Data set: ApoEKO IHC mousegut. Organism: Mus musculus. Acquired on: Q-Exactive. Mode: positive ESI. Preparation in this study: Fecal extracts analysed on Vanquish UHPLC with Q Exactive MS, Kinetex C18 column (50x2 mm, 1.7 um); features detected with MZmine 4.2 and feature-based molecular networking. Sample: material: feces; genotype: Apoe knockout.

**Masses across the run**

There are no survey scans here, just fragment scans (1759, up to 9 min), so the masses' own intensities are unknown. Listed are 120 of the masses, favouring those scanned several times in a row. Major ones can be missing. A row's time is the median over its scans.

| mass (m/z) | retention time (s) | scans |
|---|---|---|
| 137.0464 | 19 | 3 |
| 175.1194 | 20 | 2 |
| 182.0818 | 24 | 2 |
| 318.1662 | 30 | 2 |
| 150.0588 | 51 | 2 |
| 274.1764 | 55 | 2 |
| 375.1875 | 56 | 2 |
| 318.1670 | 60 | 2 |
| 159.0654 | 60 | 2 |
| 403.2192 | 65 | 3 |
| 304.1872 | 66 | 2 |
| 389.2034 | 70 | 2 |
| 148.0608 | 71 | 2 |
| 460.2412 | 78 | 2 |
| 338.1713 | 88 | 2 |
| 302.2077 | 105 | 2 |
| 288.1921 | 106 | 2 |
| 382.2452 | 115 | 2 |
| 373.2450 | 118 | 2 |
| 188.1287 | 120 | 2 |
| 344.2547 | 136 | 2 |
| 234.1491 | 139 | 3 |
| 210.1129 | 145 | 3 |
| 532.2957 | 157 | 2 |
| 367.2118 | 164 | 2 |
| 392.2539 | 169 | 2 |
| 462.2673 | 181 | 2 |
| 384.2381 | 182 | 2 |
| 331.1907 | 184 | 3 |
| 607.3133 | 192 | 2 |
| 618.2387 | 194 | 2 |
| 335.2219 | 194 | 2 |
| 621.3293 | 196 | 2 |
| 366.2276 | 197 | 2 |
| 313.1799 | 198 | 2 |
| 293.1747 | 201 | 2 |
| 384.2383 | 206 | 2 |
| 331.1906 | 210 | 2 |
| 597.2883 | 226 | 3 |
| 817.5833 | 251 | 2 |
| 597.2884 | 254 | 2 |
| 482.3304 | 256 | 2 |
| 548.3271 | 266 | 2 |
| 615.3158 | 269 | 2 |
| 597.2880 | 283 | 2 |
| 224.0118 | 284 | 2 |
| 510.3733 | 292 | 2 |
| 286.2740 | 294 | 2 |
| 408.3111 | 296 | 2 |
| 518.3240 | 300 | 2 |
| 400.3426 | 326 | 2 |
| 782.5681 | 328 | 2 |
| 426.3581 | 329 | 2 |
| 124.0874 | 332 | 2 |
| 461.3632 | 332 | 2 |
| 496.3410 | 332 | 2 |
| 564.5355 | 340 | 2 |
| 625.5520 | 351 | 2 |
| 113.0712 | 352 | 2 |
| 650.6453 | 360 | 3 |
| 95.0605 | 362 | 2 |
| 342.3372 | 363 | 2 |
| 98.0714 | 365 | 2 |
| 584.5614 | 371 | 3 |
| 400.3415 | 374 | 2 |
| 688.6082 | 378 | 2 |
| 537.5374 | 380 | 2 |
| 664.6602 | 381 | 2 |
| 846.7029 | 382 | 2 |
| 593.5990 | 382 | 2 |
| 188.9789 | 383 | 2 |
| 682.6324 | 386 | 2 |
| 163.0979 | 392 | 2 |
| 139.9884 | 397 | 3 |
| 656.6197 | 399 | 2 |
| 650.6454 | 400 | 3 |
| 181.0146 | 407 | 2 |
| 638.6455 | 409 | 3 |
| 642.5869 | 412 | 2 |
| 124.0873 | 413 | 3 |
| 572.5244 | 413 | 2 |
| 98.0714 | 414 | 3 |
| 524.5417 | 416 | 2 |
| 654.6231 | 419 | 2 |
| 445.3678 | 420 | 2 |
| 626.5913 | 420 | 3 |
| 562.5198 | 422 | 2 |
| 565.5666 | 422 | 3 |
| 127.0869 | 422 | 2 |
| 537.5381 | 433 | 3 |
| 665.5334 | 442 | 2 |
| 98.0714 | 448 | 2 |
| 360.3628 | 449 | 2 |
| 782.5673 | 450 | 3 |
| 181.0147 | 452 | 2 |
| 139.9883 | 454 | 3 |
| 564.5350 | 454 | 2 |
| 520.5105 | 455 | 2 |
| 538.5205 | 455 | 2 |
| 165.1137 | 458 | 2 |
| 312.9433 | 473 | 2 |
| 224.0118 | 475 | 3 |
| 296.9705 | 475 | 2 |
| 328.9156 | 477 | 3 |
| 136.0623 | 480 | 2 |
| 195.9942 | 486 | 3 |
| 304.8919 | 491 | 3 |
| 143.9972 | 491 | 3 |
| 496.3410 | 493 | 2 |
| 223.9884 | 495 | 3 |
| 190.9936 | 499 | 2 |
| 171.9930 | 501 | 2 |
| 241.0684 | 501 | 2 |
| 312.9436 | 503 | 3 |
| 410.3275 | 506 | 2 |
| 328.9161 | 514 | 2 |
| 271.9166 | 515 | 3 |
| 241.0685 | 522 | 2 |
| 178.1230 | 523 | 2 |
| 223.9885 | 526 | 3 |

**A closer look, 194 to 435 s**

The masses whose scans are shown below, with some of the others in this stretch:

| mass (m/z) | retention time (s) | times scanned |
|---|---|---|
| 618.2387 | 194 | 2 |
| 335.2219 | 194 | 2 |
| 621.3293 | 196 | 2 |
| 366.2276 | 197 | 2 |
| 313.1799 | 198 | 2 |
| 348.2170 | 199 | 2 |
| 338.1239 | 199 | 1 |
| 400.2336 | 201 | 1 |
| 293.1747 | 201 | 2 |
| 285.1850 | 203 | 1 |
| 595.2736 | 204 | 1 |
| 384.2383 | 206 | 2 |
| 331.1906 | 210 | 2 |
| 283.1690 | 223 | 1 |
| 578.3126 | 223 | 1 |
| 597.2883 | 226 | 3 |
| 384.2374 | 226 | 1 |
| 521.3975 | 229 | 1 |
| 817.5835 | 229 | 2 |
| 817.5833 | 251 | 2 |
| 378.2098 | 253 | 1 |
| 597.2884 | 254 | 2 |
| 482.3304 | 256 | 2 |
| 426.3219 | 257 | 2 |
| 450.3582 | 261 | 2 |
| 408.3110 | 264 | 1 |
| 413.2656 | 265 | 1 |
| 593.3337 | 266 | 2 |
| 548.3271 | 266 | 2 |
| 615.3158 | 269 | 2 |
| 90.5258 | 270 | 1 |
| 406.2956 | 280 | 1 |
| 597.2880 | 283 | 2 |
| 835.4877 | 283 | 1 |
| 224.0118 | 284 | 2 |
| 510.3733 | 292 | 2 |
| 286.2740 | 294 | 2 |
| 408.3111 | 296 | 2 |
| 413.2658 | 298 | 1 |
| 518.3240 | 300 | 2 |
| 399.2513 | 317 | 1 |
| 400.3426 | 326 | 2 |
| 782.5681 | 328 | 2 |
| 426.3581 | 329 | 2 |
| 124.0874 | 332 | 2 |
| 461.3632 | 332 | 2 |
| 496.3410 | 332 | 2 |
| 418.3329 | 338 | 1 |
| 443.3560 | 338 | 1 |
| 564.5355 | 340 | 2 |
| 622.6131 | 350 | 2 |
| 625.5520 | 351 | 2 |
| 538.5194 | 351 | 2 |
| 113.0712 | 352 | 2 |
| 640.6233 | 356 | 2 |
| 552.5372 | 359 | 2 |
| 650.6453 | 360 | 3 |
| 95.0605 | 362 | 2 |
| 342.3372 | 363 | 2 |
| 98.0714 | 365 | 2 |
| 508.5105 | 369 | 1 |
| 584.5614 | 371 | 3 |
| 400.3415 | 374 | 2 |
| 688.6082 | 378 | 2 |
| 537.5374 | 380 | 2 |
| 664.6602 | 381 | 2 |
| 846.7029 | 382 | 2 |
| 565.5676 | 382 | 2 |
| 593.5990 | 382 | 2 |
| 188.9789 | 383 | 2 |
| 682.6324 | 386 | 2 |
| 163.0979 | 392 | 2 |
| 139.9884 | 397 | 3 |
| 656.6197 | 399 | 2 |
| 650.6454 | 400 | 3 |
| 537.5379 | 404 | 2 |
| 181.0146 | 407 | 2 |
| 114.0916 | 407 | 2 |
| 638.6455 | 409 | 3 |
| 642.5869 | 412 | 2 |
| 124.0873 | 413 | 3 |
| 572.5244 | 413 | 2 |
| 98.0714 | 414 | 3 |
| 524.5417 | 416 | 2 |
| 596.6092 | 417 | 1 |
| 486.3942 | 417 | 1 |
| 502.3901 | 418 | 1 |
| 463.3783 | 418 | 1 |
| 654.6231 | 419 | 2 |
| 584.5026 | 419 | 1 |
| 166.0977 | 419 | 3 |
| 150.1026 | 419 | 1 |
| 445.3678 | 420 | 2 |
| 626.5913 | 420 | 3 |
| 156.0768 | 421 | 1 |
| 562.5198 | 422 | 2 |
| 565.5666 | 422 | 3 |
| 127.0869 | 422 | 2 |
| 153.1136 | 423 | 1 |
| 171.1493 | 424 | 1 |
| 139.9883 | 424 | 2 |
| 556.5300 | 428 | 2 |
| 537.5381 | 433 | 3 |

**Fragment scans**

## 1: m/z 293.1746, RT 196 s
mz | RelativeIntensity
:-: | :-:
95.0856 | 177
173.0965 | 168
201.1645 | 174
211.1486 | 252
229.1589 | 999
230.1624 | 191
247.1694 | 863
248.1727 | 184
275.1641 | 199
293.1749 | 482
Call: Ion C17H25O4+, likely [M+H]+ of C17H24O4; structure open. (p = 0.96).
Candidates for C17H24O4 [M+H]+, with the chance of each:
  0.40 Aquilarabietic acid K, CC1(C(=O)O)CCCC2(C)C3CCC(=O)CC3C(=O)CC12
  0.06 CC1(C(=O)O)CCCC2(C)C1CCC13OC1C(=O)CCC23
  0.05 CC1(C(=O)O)CCCC2(C)C1CCC1=CC(=O)CCC12O
  0.49 something else
Fragment ions:
  293.1749 precursor
  275.1641 C17H23O3+ loss of H2O
  247.1694 C16H23O2+ loss of CH2O2
  229.1589 C16H21O+ loss of CH2O2 + H2O
  211.1486 C16H19+
  201.1645 C15H21+ loss of C2H4O4
  173.0965 C12H13O+
  95.0856 C7H11+

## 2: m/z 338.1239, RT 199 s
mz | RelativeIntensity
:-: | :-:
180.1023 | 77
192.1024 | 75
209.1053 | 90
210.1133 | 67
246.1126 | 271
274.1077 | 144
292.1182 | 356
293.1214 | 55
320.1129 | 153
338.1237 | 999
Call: Ion formula C16H20NO7+; adduct and structure open. (p = 1.00).
Fragment ions:
  338.1237 precursor
  320.1129 C16H18NO6+ loss of H2O
  292.1182 C15H18NO5+ loss of CH2O2
  274.1077 C15H16NO4+ loss of CH2O2 + H2O
  246.1126 C14H16NO3+ loss of C2H4O4
  210.1133 C11H16NO3+
  209.1053 C11H15NO3+•
  192.1024 C11H14NO2+
  180.1023 C10H14NO2+

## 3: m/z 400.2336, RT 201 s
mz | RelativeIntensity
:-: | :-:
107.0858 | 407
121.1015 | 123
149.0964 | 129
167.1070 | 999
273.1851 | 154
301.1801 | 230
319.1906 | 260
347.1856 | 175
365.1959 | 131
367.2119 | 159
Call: Ion C20H34NO7+, likely [M+NH4]+ of C20H30O7; structure open. (p = 0.91).
Fragment ions:
  365.1959 C20H29O6+ loss of H2O + NH3
  347.1856 C20H27O5+ loss of 2 H2O + NH3
  319.1906 C19H27O4+
  301.1801 C19H25O3+
  273.1851 C18H25O2+
  167.1070 C10H15O2+
  149.0964 C10H13O+
  121.1015 C9H13+
  107.0858 C8H11+

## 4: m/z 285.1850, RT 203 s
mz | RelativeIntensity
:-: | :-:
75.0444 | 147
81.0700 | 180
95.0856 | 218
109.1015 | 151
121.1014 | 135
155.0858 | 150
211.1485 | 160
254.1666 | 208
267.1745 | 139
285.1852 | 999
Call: Ion formula C19H25O2+; adduct and structure open. (p = 1.00).
Fragment ions:
  285.1852 precursor
  267.1745 C19H23O+ loss of H2O
  254.1666 C18H22O+•
  211.1485 C16H19+ loss of C3H6O2
  155.0858 C12H11+
  121.1014 C9H13+
  109.1015 C8H13+
  95.0856 C7H11+
  81.0700 C6H9+
  75.0444 C3H7O2+

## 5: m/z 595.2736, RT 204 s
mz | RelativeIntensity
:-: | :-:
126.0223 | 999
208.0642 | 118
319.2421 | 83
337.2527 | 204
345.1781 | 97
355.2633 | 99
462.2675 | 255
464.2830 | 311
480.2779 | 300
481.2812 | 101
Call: Ion formula C26H47N2O9S2+; adduct and structure open. This ion alone may not settle the call. (p = 0.90).
Fragment ions:
  355.2633 C24H35O2+
  208.0642 C7H14NO4S+
  126.0223 C2H8NO3S+

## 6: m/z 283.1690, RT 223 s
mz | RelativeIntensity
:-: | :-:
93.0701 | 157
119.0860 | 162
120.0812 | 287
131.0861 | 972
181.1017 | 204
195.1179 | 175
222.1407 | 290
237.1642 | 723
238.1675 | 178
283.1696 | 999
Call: Formula candidates: C19H23O2+ 0.78. Assuming C19H23O2+: fragment formulas: 237.1642 C18H21+, 195.1179 C15H15+, 181.1017 C14H13+, 131.0861 C10H11+, 119.0860 C9H11+, 93.0701 C7H9+. Losses from the precursor: CH2O2 to 237.1642.

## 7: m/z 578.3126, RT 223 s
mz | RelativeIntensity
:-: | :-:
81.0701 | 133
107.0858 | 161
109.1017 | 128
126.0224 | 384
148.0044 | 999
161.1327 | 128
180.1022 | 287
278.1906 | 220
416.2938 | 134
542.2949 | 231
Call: Ion C29H49NNaO7S+, likely [M+Na]+ of C29H49NO7S; structure open. (p = 0.72).
Fragment ions:
  278.1906 C20H24N+
  180.1022 C10H14NO2+
  161.1327 C12H17+
  148.0044 C2H7NNaO3S+
  126.0224 C2H8NO3S+
  109.1017 C8H13+
  107.0858 C8H11+
  81.0701 C6H9+

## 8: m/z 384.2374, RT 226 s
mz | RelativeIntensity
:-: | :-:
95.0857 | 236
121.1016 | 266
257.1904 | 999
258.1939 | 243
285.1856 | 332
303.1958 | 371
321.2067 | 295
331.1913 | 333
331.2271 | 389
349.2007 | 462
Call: Ion C20H34NO6+, likely [M+NH4]+ of C20H30O6; structure open. (p = 0.87).
Fragment ions:
  349.2007 C20H29O5+ loss of H2O + NH3
  331.1913 C20H27O4+ loss of 2 H2O + NH3
  321.2067 C19H29O4+ loss of CH5NO2
  303.1958 C19H27O3+
  285.1856 C19H25O2+
  257.1904 C18H25O+
  121.1016 C9H13+
  95.0857 C7H11+

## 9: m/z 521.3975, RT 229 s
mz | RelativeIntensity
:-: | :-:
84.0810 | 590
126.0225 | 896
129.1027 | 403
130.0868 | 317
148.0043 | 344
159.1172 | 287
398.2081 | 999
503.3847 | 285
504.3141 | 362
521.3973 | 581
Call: Ion formula C30H53N2O5+; adduct and structure open. (p = 0.99). Class: Steroids and steroid derivatives.
Fragment ions:
  521.3973 precursor
  503.3847 C30H51N2O4+ loss of H2O
  159.1172 C12H15+
  130.0868 C6H12NO2+
  129.1027 C6H13N2O+
  84.0810 C5H10N+

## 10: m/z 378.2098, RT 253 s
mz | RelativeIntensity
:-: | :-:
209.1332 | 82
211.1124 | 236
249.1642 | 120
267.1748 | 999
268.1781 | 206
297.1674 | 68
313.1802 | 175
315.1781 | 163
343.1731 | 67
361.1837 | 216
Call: Best ion formula, uncertain: C21H32NO3S+. (p = 0.70).
Fragment ions:
  361.1837 C21H29O3S+ loss of NH3
  343.1731 C21H27O2S+ loss of H2O + NH3
  315.1781 C20H27OS+ loss of CH5NO2
  313.1802 C20H25O3+
  297.1674 C20H25S+
  267.1748 C19H23O+
  249.1642 C19H21+
  211.1124 C15H15O+
  209.1332 C16H17+

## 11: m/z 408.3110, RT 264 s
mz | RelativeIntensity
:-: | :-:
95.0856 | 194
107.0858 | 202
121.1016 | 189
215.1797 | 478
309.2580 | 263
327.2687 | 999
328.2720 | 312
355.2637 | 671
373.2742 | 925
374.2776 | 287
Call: [M+NH4]+ of C24H38O4; best candidate, uncertain: 12-Ketolithocholic acid, CC(CCC(=O)O)C1CCC2C3CCC4CC(O)CCC4(C)C3CC(=O)C12C. (p = 0.55). Class: Steroids and steroid derivatives.
Candidates for C24H38O4 [M+NH4]+, with the chance of each:
  0.55 12-Ketolithocholic acid, CC(CCC(=O)O)C1CCC2C3CCC4CC(O)CCC4(C)C3CC(=O)C12C
  0.07 7beta-Hydroxy-12-oxo-5beta-cholan-24-oic Acid, CC(CCC(=O)O)C1CCC2C3C(O)CC4CCCCC4(C)C3CC(=O)C12C
  0.06 3a,7k-chenodeoxy-cholic-acid, CC(CCC(=O)O)C1CCC2C3C(=O)CC4CC(O)CCC4(C)C3CCC12C
  0.32 something else
Fragment ions:
  373.2742 C24H37O3+ loss of H2O + NH3
  355.2637 C24H35O2+ loss of 2 H2O + NH3
  327.2687 C23H35O+
  309.2580 C23H33+
  215.1797 C16H23+
  121.1016 C9H13+
  107.0858 C8H11+
  95.0856 C7H11+

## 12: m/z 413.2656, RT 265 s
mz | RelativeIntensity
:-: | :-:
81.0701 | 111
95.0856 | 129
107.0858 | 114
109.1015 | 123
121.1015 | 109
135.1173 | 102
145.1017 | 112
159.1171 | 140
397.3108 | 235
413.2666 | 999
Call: Appears at about the same time as scan 11, and the two masses fit one molecule, C24H38O4, as [M+NH4]+ there and [M+Na]+ here. So this ion is probably C24H38NaO4+.
Fragment ions:
  413.2666 precursor
  159.1171 C12H15+
  145.1017 C11H13+
  135.1173 C10H15+
  121.1015 C9H13+
  109.1015 C8H13+
  107.0858 C8H11+
  95.0856 C7H11+
  81.0701 C6H9+

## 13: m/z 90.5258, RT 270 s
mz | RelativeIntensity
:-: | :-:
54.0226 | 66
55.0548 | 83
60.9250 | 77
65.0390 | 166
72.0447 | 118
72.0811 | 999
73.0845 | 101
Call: Unknown.

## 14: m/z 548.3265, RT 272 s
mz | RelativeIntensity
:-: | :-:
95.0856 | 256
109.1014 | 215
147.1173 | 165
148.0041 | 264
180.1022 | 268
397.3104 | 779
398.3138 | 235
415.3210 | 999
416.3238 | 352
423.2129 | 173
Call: Ion formula C27H50NO8S+; adduct and structure open.

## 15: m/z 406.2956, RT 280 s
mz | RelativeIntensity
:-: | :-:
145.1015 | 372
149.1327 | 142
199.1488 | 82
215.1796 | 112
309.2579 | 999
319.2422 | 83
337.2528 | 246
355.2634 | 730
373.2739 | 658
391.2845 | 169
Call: Best ion formula, uncertain: C24H40NO4+.

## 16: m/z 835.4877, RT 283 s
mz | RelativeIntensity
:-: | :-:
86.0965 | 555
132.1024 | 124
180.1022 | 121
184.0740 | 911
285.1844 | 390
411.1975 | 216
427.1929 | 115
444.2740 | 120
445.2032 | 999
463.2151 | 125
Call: Low-mass fragments fit 132.1024 C6H14NO2+, 86.0965 C5H12N+.

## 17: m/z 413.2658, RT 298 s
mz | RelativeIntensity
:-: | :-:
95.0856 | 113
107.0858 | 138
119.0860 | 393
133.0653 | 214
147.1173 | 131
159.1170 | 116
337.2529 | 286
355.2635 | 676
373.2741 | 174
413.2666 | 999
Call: Ion C24H38NaO4+, likely [M+Na]+ of C24H38O4; structure open. (p = 0.97). Class: Steroids and steroid derivatives.
Candidates for C24H38O4 [M+Na]+, with the chance of each:
  0.21 Apocholic acid, CC(CCC(=O)O)C1CCC2=C3CCC4CC(O)CCC4(C)C3CC(O)C21C
  0.19 3a,7k-chenodeoxy-cholic-acid, CC(CCC(=O)O)C1CCC2C3C(=O)CC4CC(O)CCC4(C)C3CCC12C
  0.06 6beta-Hydroxy-3-oxo-5beta-cholan-24-oic Acid, CC(CCC(=O)O)C1CCC2C3CC(O)C4CC(=O)CCC4(C)C3CCC12C
  0.06 3beta-Hydroxy-11-oxo-5beta-cholan-24-oic Acid, CC(CCC(=O)O)C1CCC2C3CCC4CC(O)CCC4(C)C3C(=O)CC12C
  0.48 something else
Fragment ions:
  413.2666 precursor
  373.2741 C24H37O3+ loss of HNaO
  355.2635 C24H35O2+
  337.2529 C24H33O+
  159.1170 C12H15+
  147.1173 C11H15+
  133.0653 C9H9O+
  119.0860 C9H11+
  107.0858 C8H11+
  95.0856 C7H11+

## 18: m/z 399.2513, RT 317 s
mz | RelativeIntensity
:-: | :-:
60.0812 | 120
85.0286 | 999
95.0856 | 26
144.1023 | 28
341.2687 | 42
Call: Likely Tri(butoxyethyl)phosphate, CCCCOCCOP(=O)(OCCOCCCC)OCCOCCCC (C18H39O7P, [M+H]+). (p = 0.88). Class: Organic phosphoric acids and derivatives. This scan alone may not settle the call.
Candidates for C18H39O7P [M+H]+, with the chance of each:
  0.88 Tri(butoxyethyl)phosphate, CCCCOCCOP(=O)(OCCOCCCC)OCCOCCCC
  0.12 something else
Fragment ions:
  85.0286 C4H5O2+

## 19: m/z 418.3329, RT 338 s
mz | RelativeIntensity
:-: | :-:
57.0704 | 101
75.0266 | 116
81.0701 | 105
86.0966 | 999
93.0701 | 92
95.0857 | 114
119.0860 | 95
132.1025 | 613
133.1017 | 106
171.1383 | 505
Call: Tentative: FA 20:4 amide of leucine (C26H43NO3, [M+H]+). Double-bond position and branching are not determined. Belongs to N-acyl amide.
Fragment ions:
  133.1017 C10H13+
  132.1025 C6H14NO2+
  119.0860 C9H11+
  95.0857 C7H11+
  93.0701 C7H9+
  86.0966 C5H12N+
  81.0701 C6H9+
  57.0704 C4H9+

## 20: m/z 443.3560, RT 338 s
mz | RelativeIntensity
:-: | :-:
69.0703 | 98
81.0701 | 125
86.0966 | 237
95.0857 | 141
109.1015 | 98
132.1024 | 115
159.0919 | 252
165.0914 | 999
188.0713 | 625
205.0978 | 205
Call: Low-mass fragments fit 159.0919 C10H11N2+, 132.1024 C6H14NO2+, 109.1015 C8H13+, 95.0857 C7H11+, 86.0966 C5H12N+, 81.0701 C6H9+, 69.0703 C5H9+.

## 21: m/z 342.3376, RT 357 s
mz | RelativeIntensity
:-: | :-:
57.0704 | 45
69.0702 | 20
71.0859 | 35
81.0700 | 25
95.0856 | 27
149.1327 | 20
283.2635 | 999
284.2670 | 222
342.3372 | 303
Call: [M]+ of C21H44NO2; probably hexadecanoylcholine, CCCCCCCCCCCCCCCC(=O)OCC[N+](C)(C)C or a near isomer. (p = 0.70). Class: Organonitrogen compounds.
Fragment ions:
  342.3372 precursor
  283.2635 C18H35O2+ loss of C3H9N
  57.0704 C4H9+

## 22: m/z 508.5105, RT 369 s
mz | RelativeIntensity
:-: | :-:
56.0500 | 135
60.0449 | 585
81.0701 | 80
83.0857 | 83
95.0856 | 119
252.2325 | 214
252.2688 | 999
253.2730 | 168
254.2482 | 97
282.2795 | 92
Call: Precursor ion composition C33H66NO2+; no structure assigned.
Fragment ions:
  282.2795 C18H36NO+
  254.2482 C16H32NO+
  252.2688 C17H34N+
  252.2325 C16H30NO+
  95.0856 C7H11+
  83.0857 C6H11+
  81.0701 C6H9+
  60.0449 C2H6NO+
  56.0500 C3H6N+

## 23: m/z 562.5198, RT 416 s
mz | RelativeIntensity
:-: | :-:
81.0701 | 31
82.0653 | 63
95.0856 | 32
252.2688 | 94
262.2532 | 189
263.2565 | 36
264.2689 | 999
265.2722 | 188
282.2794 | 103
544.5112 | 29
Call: The fragments point to ceramide: Cer 18:1;O2/18:2, C36H67NO3, [M+H]+.
Fragment ions:
  282.2794 C18H36NO+
  264.2689 C18H34N+
  262.2532 C18H32N+
  252.2688 C17H34N+
  82.0653 C5H8N+

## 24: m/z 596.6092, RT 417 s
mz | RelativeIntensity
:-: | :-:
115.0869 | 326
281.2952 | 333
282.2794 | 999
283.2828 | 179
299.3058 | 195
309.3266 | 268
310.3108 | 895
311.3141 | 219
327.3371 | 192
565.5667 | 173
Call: Best ion formula, uncertain: C37H78N3O2+. (p = 0.53).
Candidates for C37H74N2O2 [M+NH4]+, with the chance of each:
  0.50 N-[2-(heptadecanoylamino)ethyl]octadecanamide, CCCCCCCCCCCCCCCCCC(=O)NCCNC(=O)CCCCCCCCCCCCCCCC
  0.50 something else
Fragment ions:
  565.5667 C36H73N2O2+ loss of CH5N
  327.3371 C20H43N2O+
  310.3108 C20H40NO+
  309.3266 C20H41N2+
  299.3058 C18H39N2O+
  282.2794 C18H36NO+
  281.2952 C18H37N2+
  115.0869 C5H11N2O+

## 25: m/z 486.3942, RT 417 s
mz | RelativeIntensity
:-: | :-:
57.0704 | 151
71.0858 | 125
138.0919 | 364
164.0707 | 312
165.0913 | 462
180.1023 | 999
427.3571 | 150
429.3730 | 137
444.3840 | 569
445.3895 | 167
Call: Ion C31H52NO3+, likely [M+H]+ of C31H51NO3; structure open. (p = 0.73).
Fragment ions:
  444.3840 C29H50NO2+ loss of C2H2O
  429.3730 C29H49O2+ loss of C2H3NO
  427.3571 C29H47O2+ loss of C2H5NO
  180.1023 C10H14NO2+
  165.0913 C10H13O2+
  164.0707 C9H10NO2+
  138.0919 C8H12NO+
  71.0858 C5H11+
  57.0704 C4H9+

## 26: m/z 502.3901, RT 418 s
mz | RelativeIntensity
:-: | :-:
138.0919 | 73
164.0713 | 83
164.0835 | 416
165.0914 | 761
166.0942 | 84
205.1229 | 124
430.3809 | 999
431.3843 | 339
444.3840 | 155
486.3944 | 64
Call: Best ion formula, uncertain: C31H52NO4+. (p = 0.58).
Fragment ions:
  444.3840 C29H50NO2+ loss of C2H2O2
  430.3809 C29H50O2+•
  205.1229 C13H17O2+
  165.0914 C10H13O2+
  164.0835 C10H12O2+•
  164.0713 C9H10NO2+
  138.0919 C8H12NO+

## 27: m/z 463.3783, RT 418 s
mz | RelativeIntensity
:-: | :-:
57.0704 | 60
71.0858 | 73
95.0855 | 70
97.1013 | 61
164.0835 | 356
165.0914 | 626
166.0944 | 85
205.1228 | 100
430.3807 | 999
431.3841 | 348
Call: Best ion formula, uncertain: C29H51O4+. This ion alone may not settle the call.

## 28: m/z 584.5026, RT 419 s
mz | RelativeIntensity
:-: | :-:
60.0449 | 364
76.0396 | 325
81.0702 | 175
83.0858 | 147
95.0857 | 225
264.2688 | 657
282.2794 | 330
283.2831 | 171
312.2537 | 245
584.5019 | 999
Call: Elutes with scan 23, and together they fit one molecule, C36H67NO3, as [M+H]+ there and [M+Na]+ here. So this ion is probably C36H67NNaO3+.
Fragment ions:
  584.5019 precursor
  312.2537 C18H34NO3+
  282.2794 C18H36NO+
  264.2688 C18H34N+
  95.0857 C7H11+
  83.0858 C6H11+
  81.0702 C6H9+
  76.0396 C2H6NO2+
  60.0449 C2H6NO+

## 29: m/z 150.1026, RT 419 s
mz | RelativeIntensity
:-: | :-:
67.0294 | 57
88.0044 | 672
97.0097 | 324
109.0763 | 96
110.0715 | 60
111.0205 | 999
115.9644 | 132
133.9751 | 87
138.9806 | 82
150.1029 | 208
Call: Best ion formula, uncertain: C8H12N3+. The call may need more than this one scan. Much of the strong signal is not assigned to this ion.

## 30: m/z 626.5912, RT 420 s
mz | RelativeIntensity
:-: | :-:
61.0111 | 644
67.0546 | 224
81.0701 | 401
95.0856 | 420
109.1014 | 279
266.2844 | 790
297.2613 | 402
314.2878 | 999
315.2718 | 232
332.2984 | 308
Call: Best ion formula, uncertain: C39H80NO2S+. (p = 0.59).
Candidates for C39H79NO2S [M+H]+, with the chance of each:
  0.12 CCCCCCCCCCCCCCCCCCCC(=O)NC(CSC)C(O)CCCCCCCCCCCCCCC (in silico)
  0.88 something else
Fragment ions:
  332.2984 C19H42NOS+
  315.2718 C19H39OS+
  314.2878 C19H40NS+
  297.2613 C19H37S+
  266.2844 C18H36N+
  109.1014 C8H13+
  95.0856 C7H11+
  81.0701 C6H9+
  67.0546 C5H7+
  61.0111 C2H5S+

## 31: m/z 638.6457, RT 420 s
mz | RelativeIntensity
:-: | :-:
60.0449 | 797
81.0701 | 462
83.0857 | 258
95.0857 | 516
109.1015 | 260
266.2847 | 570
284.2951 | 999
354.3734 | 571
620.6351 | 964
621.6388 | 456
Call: Tentatively the lipid Cer 41:0;O2 (C41H83NO3, [M+H]+). (p = 0.62).
Fragment ions:
  620.6351 C41H82NO2+ loss of H2O
  354.3734 C23H48NO+
  284.2951 C18H38NO+
  266.2847 C18H36N+
  109.1015 C8H13+
  95.0857 C7H11+
  83.0857 C6H11+
  81.0701 C6H9+
  60.0449 C2H6NO+

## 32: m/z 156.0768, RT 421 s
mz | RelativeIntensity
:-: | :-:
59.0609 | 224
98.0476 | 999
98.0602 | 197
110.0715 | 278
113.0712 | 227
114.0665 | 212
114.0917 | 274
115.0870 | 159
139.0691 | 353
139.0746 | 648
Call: Ion C6H10N3O2+, likely [M+H]+ of C6H9N3O2; structure open. (p = 0.71).
Fragment ions:
  139.0746 C6H9N3O+•
  114.0665 C4H8N3O+ loss of C2H2O
  113.0712 C5H9N2O+ loss of HNCO
  110.0715 C5H8N3+ loss of CH2O2
  98.0602 C5H8NO+ loss of CH2N2O
  59.0609 C2H7N2+ loss of C4H3NO2

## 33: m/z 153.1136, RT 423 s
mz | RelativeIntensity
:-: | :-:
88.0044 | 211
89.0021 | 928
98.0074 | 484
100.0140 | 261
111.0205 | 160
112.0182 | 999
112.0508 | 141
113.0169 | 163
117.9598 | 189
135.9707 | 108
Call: Best ion formula, uncertain: C7H13N4+. This ion alone may not settle the call. Much of the strong signal is not assigned to this ion.

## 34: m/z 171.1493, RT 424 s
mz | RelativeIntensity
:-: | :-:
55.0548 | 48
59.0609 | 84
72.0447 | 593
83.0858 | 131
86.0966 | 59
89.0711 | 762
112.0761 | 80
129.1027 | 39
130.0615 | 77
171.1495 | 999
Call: Ion C9H19N2O+, likely [M+H]+ of C9H18N2O; structure open. (p = 0.88).
Candidates for C9H18N2O [M+H]+, with the chance of each:
  0.27 3-Cyclohexyl-1,1-dimethylurea, CN(C)C(=O)NC1CCCCC1
  0.73 something else
Fragment ions:
  171.1495 precursor
  129.1027 C6H13N2O+ loss of C3H6
  112.0761 C6H10NO+ loss of C3H9N
  89.0711 C3H9N2O+ loss of C6H10
  86.0966 C5H12N+ loss of C4H7NO
  83.0858 C6H11+ loss of C3H8N2O
  72.0447 C3H6NO+ loss of C6H13N
  59.0609 C2H7N2+
  55.0548 C4H7+

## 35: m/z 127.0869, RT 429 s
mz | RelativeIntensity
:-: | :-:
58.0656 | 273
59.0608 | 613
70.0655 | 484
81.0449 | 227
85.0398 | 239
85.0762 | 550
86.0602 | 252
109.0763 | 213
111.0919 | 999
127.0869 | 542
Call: Ion C6H11N2O+, likely [M+H]+ of C6H10N2O; structure open. (p = 0.83).
Fragment ions:
  127.0869 precursor
  109.0763 C6H9N2+ loss of H2O
  86.0602 C4H8NO+ loss of C2H3N
  85.0762 C4H9N2+ loss of C2H2O
  85.0398 C3H5N2O+ loss of C3H6
  81.0449 C4H5N2+ loss of C2H6O
  70.0655 C4H8N+ loss of C2H3NO
  59.0608 C2H7N2+ loss of C4H4O
  58.0656 C3H8N+ loss of C3H3NO

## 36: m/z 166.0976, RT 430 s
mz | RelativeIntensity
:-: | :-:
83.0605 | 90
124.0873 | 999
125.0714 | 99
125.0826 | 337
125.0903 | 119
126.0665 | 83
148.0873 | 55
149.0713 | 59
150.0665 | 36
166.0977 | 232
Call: Ion C8H12N3O+, likely [M+H]+ of C8H11N3O; structure open. (p = 0.89).
Candidates for C8H11N3O [M+H]+, with the chance of each:
  0.09 N-(2,5-dimethylpyrimidin-4-yl)acetamide, CC(=O)Nc1nc(C)ncc1C (in silico)
  0.04 CC(=O)Nc1cnc(C)nc1C (in silico)
  0.04 CC(=O)Nc1nc(C)cnc1C (in silico)
  0.83 something else
Fragment ions:
  166.0977 precursor
  149.0713 C8H9N2O+ loss of NH3
  148.0873 C8H10N3+ loss of H2O
  126.0665 C5H8N3O+ loss of C3H4
  125.0714 C6H9N2O+ loss of C2H3N
  124.0873 C6H10N3+ loss of C2H2O
  83.0605 C4H7N2+ loss of C4H5NO

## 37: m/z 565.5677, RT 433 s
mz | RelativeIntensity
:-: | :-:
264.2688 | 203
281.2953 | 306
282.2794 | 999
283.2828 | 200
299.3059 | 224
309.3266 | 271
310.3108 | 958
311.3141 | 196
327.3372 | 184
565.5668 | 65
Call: [M+H]+ of C36H72N2O2; probably N-[2-(hexadecanoylamino)ethyl]octadecanamide, CCCCCCCCCCCCCCCCCC(=O)NCCNC(=O)CCCCCCCCCCCCCCC or a near isomer. (p = 0.73). Class: Fatty Acyls.
Fragment ions:
  565.5668 precursor
  327.3372 C20H43N2O+
  310.3108 C20H40NO+
  309.3266 C20H41N2+
  299.3059 C18H39N2O+
  282.2794 C18H36NO+
  281.2953 C18H37N2+
  264.2688 C18H34N+

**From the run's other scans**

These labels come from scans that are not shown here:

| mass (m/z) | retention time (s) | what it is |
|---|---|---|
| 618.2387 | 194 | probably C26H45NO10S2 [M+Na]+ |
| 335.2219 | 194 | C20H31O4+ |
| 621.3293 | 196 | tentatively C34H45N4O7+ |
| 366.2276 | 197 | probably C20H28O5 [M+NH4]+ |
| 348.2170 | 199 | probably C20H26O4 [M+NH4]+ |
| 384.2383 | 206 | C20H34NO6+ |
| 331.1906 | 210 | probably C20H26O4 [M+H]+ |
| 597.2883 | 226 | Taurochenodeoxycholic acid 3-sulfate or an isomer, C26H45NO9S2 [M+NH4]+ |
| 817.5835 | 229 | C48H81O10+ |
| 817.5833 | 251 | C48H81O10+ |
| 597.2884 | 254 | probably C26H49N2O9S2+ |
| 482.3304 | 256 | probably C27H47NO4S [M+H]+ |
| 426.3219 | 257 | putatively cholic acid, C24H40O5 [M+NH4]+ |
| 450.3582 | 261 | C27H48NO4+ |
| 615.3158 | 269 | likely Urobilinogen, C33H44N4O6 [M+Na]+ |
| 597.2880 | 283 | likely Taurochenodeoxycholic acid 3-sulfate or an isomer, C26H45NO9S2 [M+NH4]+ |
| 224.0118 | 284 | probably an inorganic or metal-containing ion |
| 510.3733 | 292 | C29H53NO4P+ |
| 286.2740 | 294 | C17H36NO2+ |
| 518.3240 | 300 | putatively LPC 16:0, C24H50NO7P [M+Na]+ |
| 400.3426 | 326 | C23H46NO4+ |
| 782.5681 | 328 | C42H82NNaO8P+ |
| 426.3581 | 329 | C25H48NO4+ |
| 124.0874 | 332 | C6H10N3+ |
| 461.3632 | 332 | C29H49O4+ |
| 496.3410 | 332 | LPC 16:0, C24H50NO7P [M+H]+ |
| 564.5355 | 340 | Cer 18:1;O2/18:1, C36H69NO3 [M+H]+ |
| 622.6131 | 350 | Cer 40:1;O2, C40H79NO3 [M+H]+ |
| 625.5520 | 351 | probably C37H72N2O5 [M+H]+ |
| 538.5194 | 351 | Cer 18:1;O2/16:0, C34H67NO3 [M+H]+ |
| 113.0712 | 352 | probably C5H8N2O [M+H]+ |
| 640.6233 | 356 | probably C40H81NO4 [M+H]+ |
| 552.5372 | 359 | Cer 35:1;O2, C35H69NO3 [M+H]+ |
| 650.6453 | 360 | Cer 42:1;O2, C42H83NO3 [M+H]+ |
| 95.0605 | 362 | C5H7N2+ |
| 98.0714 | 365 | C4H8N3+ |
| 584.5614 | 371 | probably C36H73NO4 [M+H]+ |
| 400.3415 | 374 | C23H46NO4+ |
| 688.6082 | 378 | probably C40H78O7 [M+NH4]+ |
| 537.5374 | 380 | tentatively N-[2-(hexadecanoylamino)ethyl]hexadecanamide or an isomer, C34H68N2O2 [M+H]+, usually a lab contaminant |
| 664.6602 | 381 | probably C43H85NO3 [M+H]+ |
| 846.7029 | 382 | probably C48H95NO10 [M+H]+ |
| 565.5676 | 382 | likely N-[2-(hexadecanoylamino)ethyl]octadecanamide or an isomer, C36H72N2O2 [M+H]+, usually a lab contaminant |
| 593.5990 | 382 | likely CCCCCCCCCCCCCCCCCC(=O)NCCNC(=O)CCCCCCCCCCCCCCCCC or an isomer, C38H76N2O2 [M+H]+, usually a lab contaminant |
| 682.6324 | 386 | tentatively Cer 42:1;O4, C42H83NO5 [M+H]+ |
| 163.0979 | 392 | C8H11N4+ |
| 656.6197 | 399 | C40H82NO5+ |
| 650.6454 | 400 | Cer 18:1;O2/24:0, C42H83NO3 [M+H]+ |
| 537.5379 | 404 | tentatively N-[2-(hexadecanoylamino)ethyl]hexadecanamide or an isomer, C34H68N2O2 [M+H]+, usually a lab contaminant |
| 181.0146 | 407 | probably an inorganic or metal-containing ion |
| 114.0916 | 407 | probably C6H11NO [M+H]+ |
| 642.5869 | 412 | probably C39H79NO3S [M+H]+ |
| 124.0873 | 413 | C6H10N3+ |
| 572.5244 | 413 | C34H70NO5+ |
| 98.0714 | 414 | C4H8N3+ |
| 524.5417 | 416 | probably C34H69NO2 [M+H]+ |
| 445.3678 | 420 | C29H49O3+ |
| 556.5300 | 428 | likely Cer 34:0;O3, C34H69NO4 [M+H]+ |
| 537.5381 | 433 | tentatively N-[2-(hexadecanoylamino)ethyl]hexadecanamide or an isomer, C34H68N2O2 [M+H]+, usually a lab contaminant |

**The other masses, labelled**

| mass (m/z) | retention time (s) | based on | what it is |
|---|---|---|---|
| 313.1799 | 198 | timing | probably [M+H-2H2O]+ of the molecule that gives 366.2276 (C20H28O5) |
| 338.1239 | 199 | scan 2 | C16H20NO7+ |
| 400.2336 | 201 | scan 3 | probably C20H30O7 [M+NH4]+ |
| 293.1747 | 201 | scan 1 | probably C17H24O4 [M+H]+ |
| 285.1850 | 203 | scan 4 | C19H25O2+ |
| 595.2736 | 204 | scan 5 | probably C26H47N2O9S2+ |
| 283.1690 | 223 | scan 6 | no label |
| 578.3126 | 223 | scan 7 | probably C29H49NO7S [M+Na]+ |
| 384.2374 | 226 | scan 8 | probably C20H30O6 [M+NH4]+ |
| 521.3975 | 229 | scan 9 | C30H53N2O5+ |
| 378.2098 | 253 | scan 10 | tentatively C21H32NO3S+ |
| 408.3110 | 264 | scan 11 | tentatively 12-Ketolithocholic acid, C24H38O4 [M+NH4]+ |
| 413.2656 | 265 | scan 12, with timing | probably [M+Na]+ of the molecule that gives 408.3110 (tentatively 12-Ketolithocholic acid) |
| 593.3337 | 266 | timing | probably [M+H]+ of the molecule that gives 615.3158 (likely Urobilinogen) |
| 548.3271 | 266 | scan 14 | probably C27H50NO8S+ |
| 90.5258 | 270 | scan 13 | no label |
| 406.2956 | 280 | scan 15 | tentatively C24H40NO4+ |
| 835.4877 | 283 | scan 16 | no label |
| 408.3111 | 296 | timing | probably [M+NH4]+ of the molecule that gives 413.2658 (C24H38O4) |
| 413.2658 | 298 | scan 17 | probably C24H38O4 [M+Na]+ |
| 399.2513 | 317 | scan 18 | likely Tri(butoxyethyl)phosphate, C18H39O7P [M+H]+, usually a lab contaminant |
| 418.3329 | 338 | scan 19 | tentatively FA 20:4 amide of leucine or an isomer, C26H43NO3 [M+H]+ |
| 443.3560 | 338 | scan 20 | no label |
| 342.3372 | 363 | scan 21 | likely hexadecanoylcholine or an isomer, C21H44NO2 [M]+ |
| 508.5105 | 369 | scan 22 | C33H66NO2+ |
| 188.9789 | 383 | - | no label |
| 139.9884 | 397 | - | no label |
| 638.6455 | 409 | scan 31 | tentatively Cer 41:0;O2, C41H83NO3 [M+H]+ |
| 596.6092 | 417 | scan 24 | tentatively C37H78N3O2+ |
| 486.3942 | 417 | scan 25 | probably C31H51NO3 [M+H]+ |
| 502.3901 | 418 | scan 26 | tentatively C31H52NO4+ |
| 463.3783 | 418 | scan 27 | tentatively C29H51O4+ |
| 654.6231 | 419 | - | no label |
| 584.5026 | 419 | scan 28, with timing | probably [M+Na]+ of the molecule that gives 562.5198 (Cer 18:1;O2/18:2) |
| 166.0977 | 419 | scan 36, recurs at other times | probably C8H11N3O [M+H]+ (perhaps background, or a peak's tail) |
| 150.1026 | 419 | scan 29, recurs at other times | tentatively C8H12N3+ (the spectrum may be mixed) (perhaps background, or a peak's tail) |
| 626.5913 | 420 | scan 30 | tentatively C39H80NO2S+ |
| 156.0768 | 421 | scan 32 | probably C6H9N3O2 [M+H]+ |
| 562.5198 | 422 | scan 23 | Cer 18:1;O2/18:2, C36H67NO3 [M+H]+ |
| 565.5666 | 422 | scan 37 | likely N-[2-(hexadecanoylamino)ethyl]octadecanamide or an isomer, C36H72N2O2 [M+H]+, usually a lab contaminant |
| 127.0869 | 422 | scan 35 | probably C6H10N2O [M+H]+ |
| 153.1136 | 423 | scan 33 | tentatively C7H13N4+ (the spectrum may be mixed) |
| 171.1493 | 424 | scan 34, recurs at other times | probably C9H18N2O [M+H]+ (perhaps background, or a peak's tail) |
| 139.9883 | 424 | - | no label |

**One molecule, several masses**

- At 197 s, 2 masses probably come from one molecule, C20H28O5: 366.2276 [M+NH4]+ and 313.1799 [M+H-2H2O]+.
- At 264 s, 2 masses probably come from one molecule, tentatively 12-Ketolithocholic acid (C24H38O4): 408.3110 [M+NH4]+ and 413.2656 [M+Na]+.
- At 269 s, 2 masses probably come from one molecule, likely Urobilinogen (C33H44N4O6): 615.3158 [M+Na]+ and 593.3337 [M+H]+.
- At 298 s, 2 masses probably come from one molecule, C24H38O4: 413.2658 [M+Na]+ and 408.3111 [M+NH4]+.
- At 422 s, 2 masses probably come from one molecule, Cer 18:1;O2/18:2 (C36H67NO3): 562.5198 [M+H]+ and 584.5026 [M+Na]+.